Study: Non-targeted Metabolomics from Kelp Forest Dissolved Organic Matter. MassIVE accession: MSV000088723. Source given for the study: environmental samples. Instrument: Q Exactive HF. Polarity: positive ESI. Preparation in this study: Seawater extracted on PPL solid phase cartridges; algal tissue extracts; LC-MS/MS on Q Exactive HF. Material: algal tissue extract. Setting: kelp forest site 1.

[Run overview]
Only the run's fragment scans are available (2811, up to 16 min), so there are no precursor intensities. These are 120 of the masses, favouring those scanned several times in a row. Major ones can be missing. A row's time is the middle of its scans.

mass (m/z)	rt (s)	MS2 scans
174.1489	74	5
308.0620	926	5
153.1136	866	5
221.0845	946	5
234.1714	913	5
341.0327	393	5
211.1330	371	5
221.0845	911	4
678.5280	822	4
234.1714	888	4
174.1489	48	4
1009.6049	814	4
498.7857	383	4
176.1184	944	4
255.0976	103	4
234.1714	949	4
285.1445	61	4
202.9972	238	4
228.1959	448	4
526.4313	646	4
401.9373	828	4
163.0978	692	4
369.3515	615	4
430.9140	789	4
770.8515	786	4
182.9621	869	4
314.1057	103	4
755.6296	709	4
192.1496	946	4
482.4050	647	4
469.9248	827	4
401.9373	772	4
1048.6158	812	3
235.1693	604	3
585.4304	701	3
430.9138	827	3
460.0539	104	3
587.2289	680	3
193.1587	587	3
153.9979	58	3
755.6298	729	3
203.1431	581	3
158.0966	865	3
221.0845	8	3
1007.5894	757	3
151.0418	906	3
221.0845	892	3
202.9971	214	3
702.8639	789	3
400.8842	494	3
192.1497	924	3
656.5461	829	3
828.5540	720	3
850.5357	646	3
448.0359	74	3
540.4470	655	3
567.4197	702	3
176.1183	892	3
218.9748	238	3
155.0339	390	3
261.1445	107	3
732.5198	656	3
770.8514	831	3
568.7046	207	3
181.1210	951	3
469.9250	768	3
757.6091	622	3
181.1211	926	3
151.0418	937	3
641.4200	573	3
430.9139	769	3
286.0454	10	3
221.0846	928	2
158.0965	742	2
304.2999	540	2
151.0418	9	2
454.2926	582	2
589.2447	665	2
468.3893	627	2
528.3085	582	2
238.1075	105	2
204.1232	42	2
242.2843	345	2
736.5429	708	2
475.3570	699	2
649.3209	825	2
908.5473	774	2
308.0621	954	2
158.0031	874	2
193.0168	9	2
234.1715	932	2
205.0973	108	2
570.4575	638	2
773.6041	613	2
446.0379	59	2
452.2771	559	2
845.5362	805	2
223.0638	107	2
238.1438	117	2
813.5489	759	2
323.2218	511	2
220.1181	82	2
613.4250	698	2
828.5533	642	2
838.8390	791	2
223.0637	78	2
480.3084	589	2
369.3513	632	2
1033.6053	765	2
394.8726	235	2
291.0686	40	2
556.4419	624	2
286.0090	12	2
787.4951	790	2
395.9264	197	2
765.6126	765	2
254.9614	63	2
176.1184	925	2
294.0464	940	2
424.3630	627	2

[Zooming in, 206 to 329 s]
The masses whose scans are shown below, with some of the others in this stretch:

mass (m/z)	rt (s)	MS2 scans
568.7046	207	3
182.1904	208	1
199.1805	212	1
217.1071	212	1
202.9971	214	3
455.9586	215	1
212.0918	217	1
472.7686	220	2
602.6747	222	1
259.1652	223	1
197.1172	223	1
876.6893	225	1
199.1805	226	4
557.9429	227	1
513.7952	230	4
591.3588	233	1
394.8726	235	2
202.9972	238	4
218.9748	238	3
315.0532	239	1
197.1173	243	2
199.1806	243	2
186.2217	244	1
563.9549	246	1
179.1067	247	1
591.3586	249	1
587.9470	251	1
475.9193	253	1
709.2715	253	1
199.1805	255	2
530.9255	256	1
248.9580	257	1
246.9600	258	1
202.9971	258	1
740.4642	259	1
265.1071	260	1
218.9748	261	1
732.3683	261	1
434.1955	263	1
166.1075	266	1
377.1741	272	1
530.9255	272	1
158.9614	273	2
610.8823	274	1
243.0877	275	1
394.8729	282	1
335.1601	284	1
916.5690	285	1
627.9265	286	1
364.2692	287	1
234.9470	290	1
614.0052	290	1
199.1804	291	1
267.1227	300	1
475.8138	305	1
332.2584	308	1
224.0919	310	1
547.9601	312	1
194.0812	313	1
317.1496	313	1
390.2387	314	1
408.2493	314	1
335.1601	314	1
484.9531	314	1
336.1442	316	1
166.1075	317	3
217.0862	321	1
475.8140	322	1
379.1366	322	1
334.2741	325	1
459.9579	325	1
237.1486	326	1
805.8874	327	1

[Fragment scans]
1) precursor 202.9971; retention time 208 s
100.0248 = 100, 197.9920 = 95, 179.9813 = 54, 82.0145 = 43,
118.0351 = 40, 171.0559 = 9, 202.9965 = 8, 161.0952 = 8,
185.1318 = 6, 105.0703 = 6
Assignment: Reads as magnesium adduct ion (MgC4H7N2O4S+).

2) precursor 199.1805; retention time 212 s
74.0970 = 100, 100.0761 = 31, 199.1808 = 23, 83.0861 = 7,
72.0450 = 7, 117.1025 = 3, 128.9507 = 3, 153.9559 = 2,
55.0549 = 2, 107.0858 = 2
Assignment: Likely formula C11H22N2O ([M+H]+, ion C11H23N2O+). Likely class: Organic carbonic acids and derivatives.
Ranked candidates for C11H22N2O [M+H]+:
  3-cyclohexyl-1,1-diethylurea, CCN(CC)C(=O)NC1CCCCC1 (20%)
  other (80%)
Peaks:
  m/z 72.0450 C3H6NO+
  m/z 74.0970 C4H12N+
  m/z 83.0861 C6H11+
  m/z 100.0761 C5H10NO+ (loss of C6H13N)
  m/z 199.1808 precursor

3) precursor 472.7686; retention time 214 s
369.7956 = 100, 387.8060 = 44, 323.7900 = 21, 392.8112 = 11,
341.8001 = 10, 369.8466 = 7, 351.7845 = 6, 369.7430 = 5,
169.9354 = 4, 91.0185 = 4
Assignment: Reads as inorganic or metal-containing ion.

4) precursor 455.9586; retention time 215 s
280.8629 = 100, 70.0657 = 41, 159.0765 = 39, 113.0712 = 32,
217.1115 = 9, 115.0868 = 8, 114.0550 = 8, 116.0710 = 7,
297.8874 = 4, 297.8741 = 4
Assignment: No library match. No formula scored well. Small ions: 159.0765 C6H11N2O3+, 116.0710 C5H10NO2+, 115.0868 C5H11N2O+, 114.0550 C5H8NO2+, 113.0712 C5H9N2O+, 70.0657 C4H8N+.

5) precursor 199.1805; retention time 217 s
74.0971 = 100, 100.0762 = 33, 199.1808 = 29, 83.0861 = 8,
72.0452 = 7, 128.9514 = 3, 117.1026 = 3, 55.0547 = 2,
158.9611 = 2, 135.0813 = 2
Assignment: Likely formula C11H22N2O ([M+H]+, ion C11H23N2O+).
Ranked candidates for C11H22N2O [M+H]+:
  3-cyclohexyl-1,1-diethylurea, CCN(CC)C(=O)NC1CCCCC1 (20%)
  other (80%)
Peaks:
  m/z 72.0452 C3H6NO+
  m/z 74.0971 C4H12N+
  m/z 83.0861 C6H11+
  m/z 100.0762 C5H10NO+ (loss of C6H13N)
  m/z 199.1808 precursor

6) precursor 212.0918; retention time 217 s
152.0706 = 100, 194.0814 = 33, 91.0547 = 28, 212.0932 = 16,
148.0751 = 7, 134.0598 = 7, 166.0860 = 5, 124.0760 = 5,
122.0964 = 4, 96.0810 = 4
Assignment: Likely formula C10H13NO4 ([M+H]+, ion C10H14NO4+).
Peaks:
  m/z 91.0547 C7H7+
  m/z 96.0810 C6H10N+
  m/z 122.0964 C8H12N+ (loss of C2H2O4)
  m/z 124.0760 C7H10NO+ (loss of C3H4O3)
  m/z 134.0598 C8H8NO+ (loss of C2H6O3)
  m/z 148.0751 C9H10NO+ (loss of CH2O2 + H2O)
  m/z 152.0706 C8H10NO2+ (loss of C2H4O2)
  m/z 166.0860 C9H12NO2+ (loss of CH2O2)
  m/z 194.0814 C10H12NO3+ (loss of H2O)
  m/z 212.0932 precursor

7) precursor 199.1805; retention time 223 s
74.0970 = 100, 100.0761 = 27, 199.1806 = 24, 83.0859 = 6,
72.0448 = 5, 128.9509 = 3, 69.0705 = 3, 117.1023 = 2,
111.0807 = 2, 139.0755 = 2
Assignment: Likely formula C11H22N2O ([M+H]+, ion C11H23N2O+). Likely class: Organic carbonic acids and derivatives.
Ranked candidates for C11H22N2O [M+H]+:
  3-cyclohexyl-1,1-diethylurea, CCN(CC)C(=O)NC1CCCCC1 (20%)
  other (80%)
Peaks:
  m/z 72.0448 C3H6NO+
  m/z 74.0970 C4H12N+
  m/z 83.0859 C6H11+
  m/z 100.0761 C5H10NO+ (loss of C6H13N)
  m/z 199.1806 precursor

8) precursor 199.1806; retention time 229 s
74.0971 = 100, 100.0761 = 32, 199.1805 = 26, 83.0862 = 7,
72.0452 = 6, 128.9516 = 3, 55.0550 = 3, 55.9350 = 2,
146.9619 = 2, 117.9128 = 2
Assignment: Likely formula C11H22N2O ([M+H]+, ion C11H23N2O+). Likely class: Organic carbonic acids and derivatives.
Ranked candidates for C11H22N2O [M+H]+:
  3-cyclohexyl-1,1-diethylurea, CCN(CC)C(=O)NC1CCCCC1 (20%)
  other (80%)
Peaks:
  m/z 72.0452 C3H6NO+
  m/z 74.0971 C4H12N+
  m/z 83.0862 C6H11+
  m/z 100.0761 C5H10NO+ (loss of C6H13N)
  m/z 199.1805 precursor

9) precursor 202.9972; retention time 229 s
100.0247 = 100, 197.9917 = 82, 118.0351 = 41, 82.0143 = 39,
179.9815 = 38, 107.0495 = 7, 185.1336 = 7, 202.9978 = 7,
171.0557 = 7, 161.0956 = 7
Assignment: Reads as magnesium adduct ion (MgC4H7N2O4S+).

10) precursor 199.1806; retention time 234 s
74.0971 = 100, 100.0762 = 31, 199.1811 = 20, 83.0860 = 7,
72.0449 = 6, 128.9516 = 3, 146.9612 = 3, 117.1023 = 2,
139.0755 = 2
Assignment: Likely formula C11H22N2O ([M+H]+, ion C11H23N2O+). Likely class: Organic carbonic acids and derivatives.
Ranked candidates for C11H22N2O [M+H]+:
  3-cyclohexyl-1,1-diethylurea, CCN(CC)C(=O)NC1CCCCC1 (20%)
  other (80%)
Peaks:
  m/z 72.0449 C3H6NO+
  m/z 74.0971 C4H12N+
  m/z 83.0860 C6H11+
  m/z 100.0762 C5H10NO+ (loss of C6H13N)
  m/z 199.1811 precursor

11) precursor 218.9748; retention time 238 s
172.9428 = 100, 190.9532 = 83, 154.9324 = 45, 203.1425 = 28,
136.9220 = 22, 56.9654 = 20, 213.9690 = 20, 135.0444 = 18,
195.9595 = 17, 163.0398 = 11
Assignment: Reads as inorganic or metal-containing ion.

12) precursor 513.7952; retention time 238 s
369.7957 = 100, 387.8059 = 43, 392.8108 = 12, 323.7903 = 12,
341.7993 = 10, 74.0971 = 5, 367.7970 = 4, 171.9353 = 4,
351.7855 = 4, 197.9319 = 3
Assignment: Reads as inorganic or metal-containing ion.

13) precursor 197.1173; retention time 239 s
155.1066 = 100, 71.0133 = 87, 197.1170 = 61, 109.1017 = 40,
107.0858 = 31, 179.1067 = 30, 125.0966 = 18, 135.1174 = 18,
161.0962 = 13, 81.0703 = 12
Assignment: Ion formula C11H17O3+; adduct and structure open.
Peaks:
  m/z 71.0133 C3H3O2+
  m/z 81.0703 C6H9+
  m/z 107.0858 C8H11+ (loss of C3H6O3)
  m/z 109.1017 C8H13+ (loss of C3H4O3)
  m/z 125.0966 C8H13O+ (loss of C3H4O2)
  m/z 135.1174 C10H15+ (loss of CH2O3)
  m/z 155.1066 C9H15O2+ (loss of C2H2O)
  m/z 161.0962 C11H13O+ (loss of 2 H2O)
  m/z 179.1067 C11H15O2+ (loss of H2O)
  m/z 197.1170 precursor

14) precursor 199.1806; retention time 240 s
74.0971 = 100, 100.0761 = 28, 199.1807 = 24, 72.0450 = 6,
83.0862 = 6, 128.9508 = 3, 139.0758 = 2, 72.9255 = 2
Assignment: Likely formula C11H22N2O ([M+H]+, ion C11H23N2O+). Likely class: Organic carbonic acids and derivatives.
Ranked candidates for C11H22N2O [M+H]+:
  3-cyclohexyl-1,1-diethylurea, CCN(CC)C(=O)NC1CCCCC1 (20%)
  other (80%)
Peaks:
  m/z 72.0450 C3H6NO+
  m/z 74.0971 C4H12N+
  m/z 83.0862 C6H11+
  m/z 100.0761 C5H10NO+ (loss of C6H13N)
  m/z 199.1807 precursor

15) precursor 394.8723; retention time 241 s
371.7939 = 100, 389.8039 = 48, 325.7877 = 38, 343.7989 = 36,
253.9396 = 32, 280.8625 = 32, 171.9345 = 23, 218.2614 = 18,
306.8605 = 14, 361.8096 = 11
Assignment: Reads as inorganic or metal-containing ion.

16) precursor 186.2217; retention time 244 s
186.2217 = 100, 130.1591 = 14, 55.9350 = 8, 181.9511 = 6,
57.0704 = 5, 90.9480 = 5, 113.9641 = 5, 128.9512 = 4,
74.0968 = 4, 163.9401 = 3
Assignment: Ion formula C12H28N+; adduct and structure open.

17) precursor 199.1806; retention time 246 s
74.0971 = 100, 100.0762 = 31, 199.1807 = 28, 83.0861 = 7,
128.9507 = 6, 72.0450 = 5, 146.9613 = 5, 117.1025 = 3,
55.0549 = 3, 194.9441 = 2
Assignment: Likely formula C11H22N2O ([M+H]+, ion C11H23N2O+). Likely class: Organic carbonic acids and derivatives.
Ranked candidates for C11H22N2O [M+H]+:
  3-cyclohexyl-1,1-diethylurea, CCN(CC)C(=O)NC1CCCCC1 (20%)
  other (80%)
Peaks:
  m/z 72.0450 C3H6NO+
  m/z 74.0971 C4H12N+
  m/z 83.0861 C6H11+
  m/z 100.0762 C5H10NO+ (loss of C6H13N)
  m/z 199.1807 precursor

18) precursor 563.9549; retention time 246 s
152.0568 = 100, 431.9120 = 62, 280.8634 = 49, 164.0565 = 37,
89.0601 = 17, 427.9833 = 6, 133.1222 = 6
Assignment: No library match. No formula scored well. Small ions: 133.1222 C7H17O2+, 89.0601 C4H9O2+.

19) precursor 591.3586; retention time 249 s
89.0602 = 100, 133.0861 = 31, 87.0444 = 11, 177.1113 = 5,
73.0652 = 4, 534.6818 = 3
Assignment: [M+H]+ of C26H54O14: HO-PEG13-OH, OCCOCCOCCOCCOCCOCCOCCOCCOCCOCCOCCOCCOCCO. Likely class: Organooxygen compounds.
Ranked candidates for C26H54O14 [M+H]+:
  HO-PEG13-OH, OCCOCCOCCOCCOCCOCCOCCOCCOCCOCCOCCOCCOCCO (97%)
  other (3%)
Peaks:
  m/z 73.0652 C4H9O+
  m/z 87.0444 C4H7O2+
  m/z 89.0602 C4H9O2+ from *CCOCCO
  m/z 133.0861 C6H13O3+ from *CCOCCOCCO

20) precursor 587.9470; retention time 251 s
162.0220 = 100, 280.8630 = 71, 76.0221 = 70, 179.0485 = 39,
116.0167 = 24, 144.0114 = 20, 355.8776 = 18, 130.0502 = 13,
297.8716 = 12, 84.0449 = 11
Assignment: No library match. No formula scored well. Small ions: 130.0502 C5H8NO3+, 84.0449 C4H6NO+.

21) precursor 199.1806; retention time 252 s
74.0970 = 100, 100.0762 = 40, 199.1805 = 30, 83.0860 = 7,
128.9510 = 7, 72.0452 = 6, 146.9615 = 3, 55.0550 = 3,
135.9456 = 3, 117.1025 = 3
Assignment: Likely formula C11H22N2O ([M+H]+, ion C11H23N2O+).
Ranked candidates for C11H22N2O [M+H]+:
  3-cyclohexyl-1,1-diethylurea, CCN(CC)C(=O)NC1CCCCC1 (20%)
  other (80%)
Peaks:
  m/z 72.0452 C3H6NO+
  m/z 74.0970 C4H12N+
  m/z 83.0860 C6H11+
  m/z 100.0762 C5H10NO+ (loss of C6H13N)
  m/z 199.1805 precursor

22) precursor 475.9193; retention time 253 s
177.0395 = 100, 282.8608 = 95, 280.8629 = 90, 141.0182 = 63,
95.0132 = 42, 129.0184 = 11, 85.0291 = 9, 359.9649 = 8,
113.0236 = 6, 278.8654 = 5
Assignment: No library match. No formula scored well. Small ions: 141.0182 C6H5O4+, 129.0184 C5H5O4+, 113.0236 C5H5O3+, 95.0132 C5H3O2+, 85.0291 C4H5O2+.

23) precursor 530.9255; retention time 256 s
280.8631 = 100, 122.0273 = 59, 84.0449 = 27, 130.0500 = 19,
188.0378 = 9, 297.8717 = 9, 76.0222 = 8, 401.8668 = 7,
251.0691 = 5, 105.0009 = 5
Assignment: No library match. No formula scored well. Small ions: 130.0500 C5H8NO3+, 84.0449 C4H6NO+.

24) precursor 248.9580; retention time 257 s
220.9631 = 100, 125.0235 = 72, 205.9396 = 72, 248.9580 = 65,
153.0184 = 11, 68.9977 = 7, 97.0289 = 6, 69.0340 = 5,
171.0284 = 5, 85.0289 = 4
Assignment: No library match. No formula scored well. Neutral losses: CO to 220.9631.

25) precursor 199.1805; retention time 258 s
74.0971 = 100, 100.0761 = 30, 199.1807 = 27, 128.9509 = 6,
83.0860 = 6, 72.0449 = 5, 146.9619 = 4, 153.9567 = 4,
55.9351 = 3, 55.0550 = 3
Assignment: Likely formula C11H22N2O ([M+H]+, ion C11H23N2O+). Likely class: Organic carbonic acids and derivatives.
Ranked candidates for C11H22N2O [M+H]+:
  3-cyclohexyl-1,1-diethylurea, CCN(CC)C(=O)NC1CCCCC1 (20%)
  other (80%)
Peaks:
  m/z 72.0449 C3H6NO+
  m/z 74.0971 C4H12N+
  m/z 83.0860 C6H11+
  m/z 100.0761 C5H10NO+ (loss of C6H13N)
  m/z 199.1807 precursor

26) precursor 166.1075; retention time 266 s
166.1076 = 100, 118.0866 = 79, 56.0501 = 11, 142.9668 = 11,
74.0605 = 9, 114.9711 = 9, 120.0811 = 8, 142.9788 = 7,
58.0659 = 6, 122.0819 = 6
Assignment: Ion formula C6H16NO4+; adduct and structure open.
Ranked candidates for C6H15NO4 [M+H]+:
  2-hydroxy-N,N-bis(2-hydroxyethyl)ethanamine oxide, [O-][N+](CCO)(CCO)CCO (45%)
  other (55%)
Peaks:
  m/z 56.0501 C3H6N+
  m/z 58.0659 C3H8N+
  m/z 74.0605 C3H8NO+ (loss of C3H8O3)
  m/z 118.0866 C5H12NO2+ (loss of CH4O2)
  m/z 122.0819 C4H12NO3+ (loss of C2H4O)
  m/z 166.1076 precursor

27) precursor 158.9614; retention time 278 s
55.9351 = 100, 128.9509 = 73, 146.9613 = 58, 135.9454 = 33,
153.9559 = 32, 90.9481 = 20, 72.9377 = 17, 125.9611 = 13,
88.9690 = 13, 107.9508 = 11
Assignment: Reads as salt cluster ion.

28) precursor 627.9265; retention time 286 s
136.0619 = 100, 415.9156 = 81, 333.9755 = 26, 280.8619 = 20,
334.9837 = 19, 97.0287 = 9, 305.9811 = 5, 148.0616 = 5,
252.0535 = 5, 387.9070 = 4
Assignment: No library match. No formula scored well. Small ions: 136.0619 C5H6N5+, 97.0287 C5H5O2+.

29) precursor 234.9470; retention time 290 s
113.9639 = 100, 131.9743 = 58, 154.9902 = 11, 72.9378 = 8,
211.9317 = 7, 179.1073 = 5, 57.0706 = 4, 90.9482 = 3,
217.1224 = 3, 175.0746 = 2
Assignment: Reads as inorganic or metal-containing ion.

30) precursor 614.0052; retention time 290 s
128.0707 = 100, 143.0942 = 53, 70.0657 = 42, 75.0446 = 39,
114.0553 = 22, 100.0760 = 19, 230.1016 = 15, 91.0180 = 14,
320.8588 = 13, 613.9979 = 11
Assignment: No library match. No formula scored well. Small ions: 128.0707 C6H10NO2+, 114.0553 C5H8NO2+, 100.0760 C5H10NO+, 75.0446 C3H7O2+, 70.0657 C4H8N+.

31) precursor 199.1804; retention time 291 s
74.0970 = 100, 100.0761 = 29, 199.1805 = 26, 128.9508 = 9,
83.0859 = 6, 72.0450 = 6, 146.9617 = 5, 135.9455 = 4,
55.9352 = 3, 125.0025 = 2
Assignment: Likely formula C11H22N2O ([M+H]+, ion C11H23N2O+). Likely class: Organic carbonic acids and derivatives.
Ranked candidates for C11H22N2O [M+H]+:
  3-cyclohexyl-1,1-diethylurea, CCN(CC)C(=O)NC1CCCCC1 (20%)
  other (80%)
Peaks:
  m/z 72.0450 C3H6NO+
  m/z 74.0970 C4H12N+
  m/z 83.0859 C6H11+
  m/z 100.0761 C5H10NO+ (loss of C6H13N)
  m/z 199.1805 precursor

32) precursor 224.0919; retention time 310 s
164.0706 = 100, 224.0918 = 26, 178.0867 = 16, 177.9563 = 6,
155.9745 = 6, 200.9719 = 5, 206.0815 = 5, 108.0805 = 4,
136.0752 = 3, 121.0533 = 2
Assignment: Likely formula C11H13NO4 ([M+H]+, ion C11H14NO4+).
Peaks:
  m/z 108.0805 C7H10N+
  m/z 164.0706 C9H10NO2+ (loss of C2H4O2)
  m/z 178.0867 C10H12NO2+ (loss of CH2O2)
  m/z 206.0815 C11H12NO3+ (loss of H2O)
  m/z 224.0918 precursor

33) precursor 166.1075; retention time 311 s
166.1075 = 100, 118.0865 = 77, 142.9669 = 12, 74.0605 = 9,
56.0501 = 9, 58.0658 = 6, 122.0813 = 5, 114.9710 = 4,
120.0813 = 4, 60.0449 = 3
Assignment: Ion formula C6H16NO4+; adduct and structure open.
Ranked candidates for C6H15NO4 [M+H]+:
  2-hydroxy-N,N-bis(2-hydroxyethyl)ethanamine oxide, [O-][N+](CCO)(CCO)CCO (45%)
  other (55%)
Peaks:
  m/z 56.0501 C3H6N+
  m/z 58.0658 C3H8N+
  m/z 74.0605 C3H8NO+ (loss of C3H8O3)
  m/z 118.0865 C5H12NO2+ (loss of CH4O2)
  m/z 122.0813 C4H12NO3+ (loss of C2H4O)
  m/z 166.1075 precursor

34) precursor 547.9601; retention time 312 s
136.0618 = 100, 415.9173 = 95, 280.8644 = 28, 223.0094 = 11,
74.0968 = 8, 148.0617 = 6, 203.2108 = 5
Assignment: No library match. No formula scored well. Small ions: 148.0617 C6H6N5+, 136.0618 C5H6N5+, 74.0968 C4H12N+.

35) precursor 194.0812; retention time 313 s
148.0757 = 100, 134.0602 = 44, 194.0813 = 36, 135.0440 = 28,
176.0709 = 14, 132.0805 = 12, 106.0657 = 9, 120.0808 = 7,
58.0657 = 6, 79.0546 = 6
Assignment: Ion formula probably C10H12NO3+. The call may need more than this one scan.
Peaks:
  m/z 58.0657 C3H8N+
  m/z 79.0546 C6H7+
  m/z 106.0657 C7H8N+ (loss of C3H4O3)
  m/z 120.0808 C8H10N+ (loss of C2H2O3)
  m/z 132.0805 C9H10N+ (loss of CH2O3)
  m/z 134.0602 C8H8NO+ (loss of C2H4O2)
  m/z 135.0440 C8H7O2+ (loss of C2H5NO)
  m/z 148.0757 C9H10NO+ (loss of CH2O2)
  m/z 176.0709 C10H10NO2+ (loss of H2O)
  m/z 194.0813 precursor

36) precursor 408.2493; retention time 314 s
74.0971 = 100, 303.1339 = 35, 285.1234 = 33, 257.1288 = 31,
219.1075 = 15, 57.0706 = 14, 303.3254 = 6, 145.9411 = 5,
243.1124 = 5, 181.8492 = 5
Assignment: Ion formula probably C21H34N3O5+. This ion alone may not settle the call. Much of the strong signal is not assigned to this ion.

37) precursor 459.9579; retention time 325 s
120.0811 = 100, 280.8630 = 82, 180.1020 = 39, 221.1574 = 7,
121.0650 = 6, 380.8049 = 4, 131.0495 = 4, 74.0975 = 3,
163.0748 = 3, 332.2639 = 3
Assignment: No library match. No formula scored well. Small ions: 121.0650 C8H9O+, 120.0811 C8H10N+.

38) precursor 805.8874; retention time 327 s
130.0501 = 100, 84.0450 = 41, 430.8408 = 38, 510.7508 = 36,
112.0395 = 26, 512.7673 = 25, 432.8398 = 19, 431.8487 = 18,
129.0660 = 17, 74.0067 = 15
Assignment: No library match. No formula scored well. Small ions: 130.0501 C5H8NO3+, 129.0660 C5H9N2O2+, 112.0395 C5H6NO2+, 84.0450 C4H6NO+.

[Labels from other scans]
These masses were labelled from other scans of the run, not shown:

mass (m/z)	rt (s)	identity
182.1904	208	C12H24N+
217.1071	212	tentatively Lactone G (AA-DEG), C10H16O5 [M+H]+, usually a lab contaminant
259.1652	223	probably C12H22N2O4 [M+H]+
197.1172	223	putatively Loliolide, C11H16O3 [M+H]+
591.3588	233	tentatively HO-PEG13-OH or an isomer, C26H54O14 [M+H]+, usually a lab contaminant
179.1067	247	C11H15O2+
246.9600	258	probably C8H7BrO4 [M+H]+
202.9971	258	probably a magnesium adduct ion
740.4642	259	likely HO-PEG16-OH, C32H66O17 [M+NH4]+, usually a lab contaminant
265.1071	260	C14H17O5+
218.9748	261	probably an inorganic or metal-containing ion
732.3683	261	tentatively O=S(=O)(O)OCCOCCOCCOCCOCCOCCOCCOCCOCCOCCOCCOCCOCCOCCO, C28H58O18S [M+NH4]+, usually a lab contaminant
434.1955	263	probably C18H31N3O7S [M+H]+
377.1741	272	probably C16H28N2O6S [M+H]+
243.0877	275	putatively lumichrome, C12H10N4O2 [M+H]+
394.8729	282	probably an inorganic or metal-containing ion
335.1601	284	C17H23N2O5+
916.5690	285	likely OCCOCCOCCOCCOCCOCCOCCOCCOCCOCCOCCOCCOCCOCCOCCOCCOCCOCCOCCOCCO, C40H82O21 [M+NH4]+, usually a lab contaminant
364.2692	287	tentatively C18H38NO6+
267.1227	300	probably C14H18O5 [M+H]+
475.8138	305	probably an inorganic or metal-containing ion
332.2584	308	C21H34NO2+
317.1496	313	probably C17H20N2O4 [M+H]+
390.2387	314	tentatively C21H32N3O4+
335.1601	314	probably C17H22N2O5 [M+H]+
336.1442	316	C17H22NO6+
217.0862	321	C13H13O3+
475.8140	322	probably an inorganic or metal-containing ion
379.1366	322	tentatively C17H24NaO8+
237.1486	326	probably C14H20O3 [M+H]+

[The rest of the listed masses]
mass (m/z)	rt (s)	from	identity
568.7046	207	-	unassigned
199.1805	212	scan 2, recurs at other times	probably C11H22N2O [M+H]+ (perhaps background, or a peak's tail)
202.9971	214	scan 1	probably a magnesium adduct ion
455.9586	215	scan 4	unassigned
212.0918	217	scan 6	probably C10H13NO4 [M+H]+
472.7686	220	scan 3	probably an inorganic or metal-containing ion
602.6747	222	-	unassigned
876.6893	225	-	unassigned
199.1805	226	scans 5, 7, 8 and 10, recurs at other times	probably C11H22N2O [M+H]+ (perhaps background, or a peak's tail)
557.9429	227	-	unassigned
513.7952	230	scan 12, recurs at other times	probably an inorganic or metal-containing ion (perhaps background, or a peak's tail)
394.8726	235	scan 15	probably an inorganic or metal-containing ion
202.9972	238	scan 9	probably a magnesium adduct ion
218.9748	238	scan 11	probably an inorganic or metal-containing ion
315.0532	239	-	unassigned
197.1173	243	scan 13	C11H17O3+
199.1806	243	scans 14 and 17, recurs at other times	probably C11H22N2O [M+H]+ (perhaps background, or a peak's tail)
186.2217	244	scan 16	probably C12H28N+
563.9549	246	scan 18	unassigned
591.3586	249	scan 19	HO-PEG13-OH, C26H54O14 [M+H]+, usually a lab contaminant
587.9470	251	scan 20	unassigned
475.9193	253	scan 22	unassigned
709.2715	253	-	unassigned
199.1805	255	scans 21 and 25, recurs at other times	probably C11H22N2O [M+H]+ (perhaps background, or a peak's tail)
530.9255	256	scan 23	unassigned
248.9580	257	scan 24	unassigned
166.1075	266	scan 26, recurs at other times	C6H16NO4+ (perhaps background, or a peak's tail)
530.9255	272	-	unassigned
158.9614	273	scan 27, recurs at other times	probably a salt cluster ion (perhaps background, or a peak's tail)
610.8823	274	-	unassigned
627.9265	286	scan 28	unassigned
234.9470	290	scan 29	probably an inorganic or metal-containing ion
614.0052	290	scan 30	unassigned
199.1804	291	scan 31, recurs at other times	probably C11H22N2O [M+H]+ (perhaps background, or a peak's tail)
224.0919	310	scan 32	probably C11H13NO4 [M+H]+
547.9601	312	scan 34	unassigned
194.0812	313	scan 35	tentatively C10H12NO3+
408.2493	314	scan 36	tentatively C21H34N3O5+ (the spectrum may be mixed)
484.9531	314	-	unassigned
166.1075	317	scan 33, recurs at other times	C6H16NO4+ (perhaps background, or a peak's tail)
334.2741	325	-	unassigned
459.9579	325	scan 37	unassigned
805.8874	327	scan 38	unassigned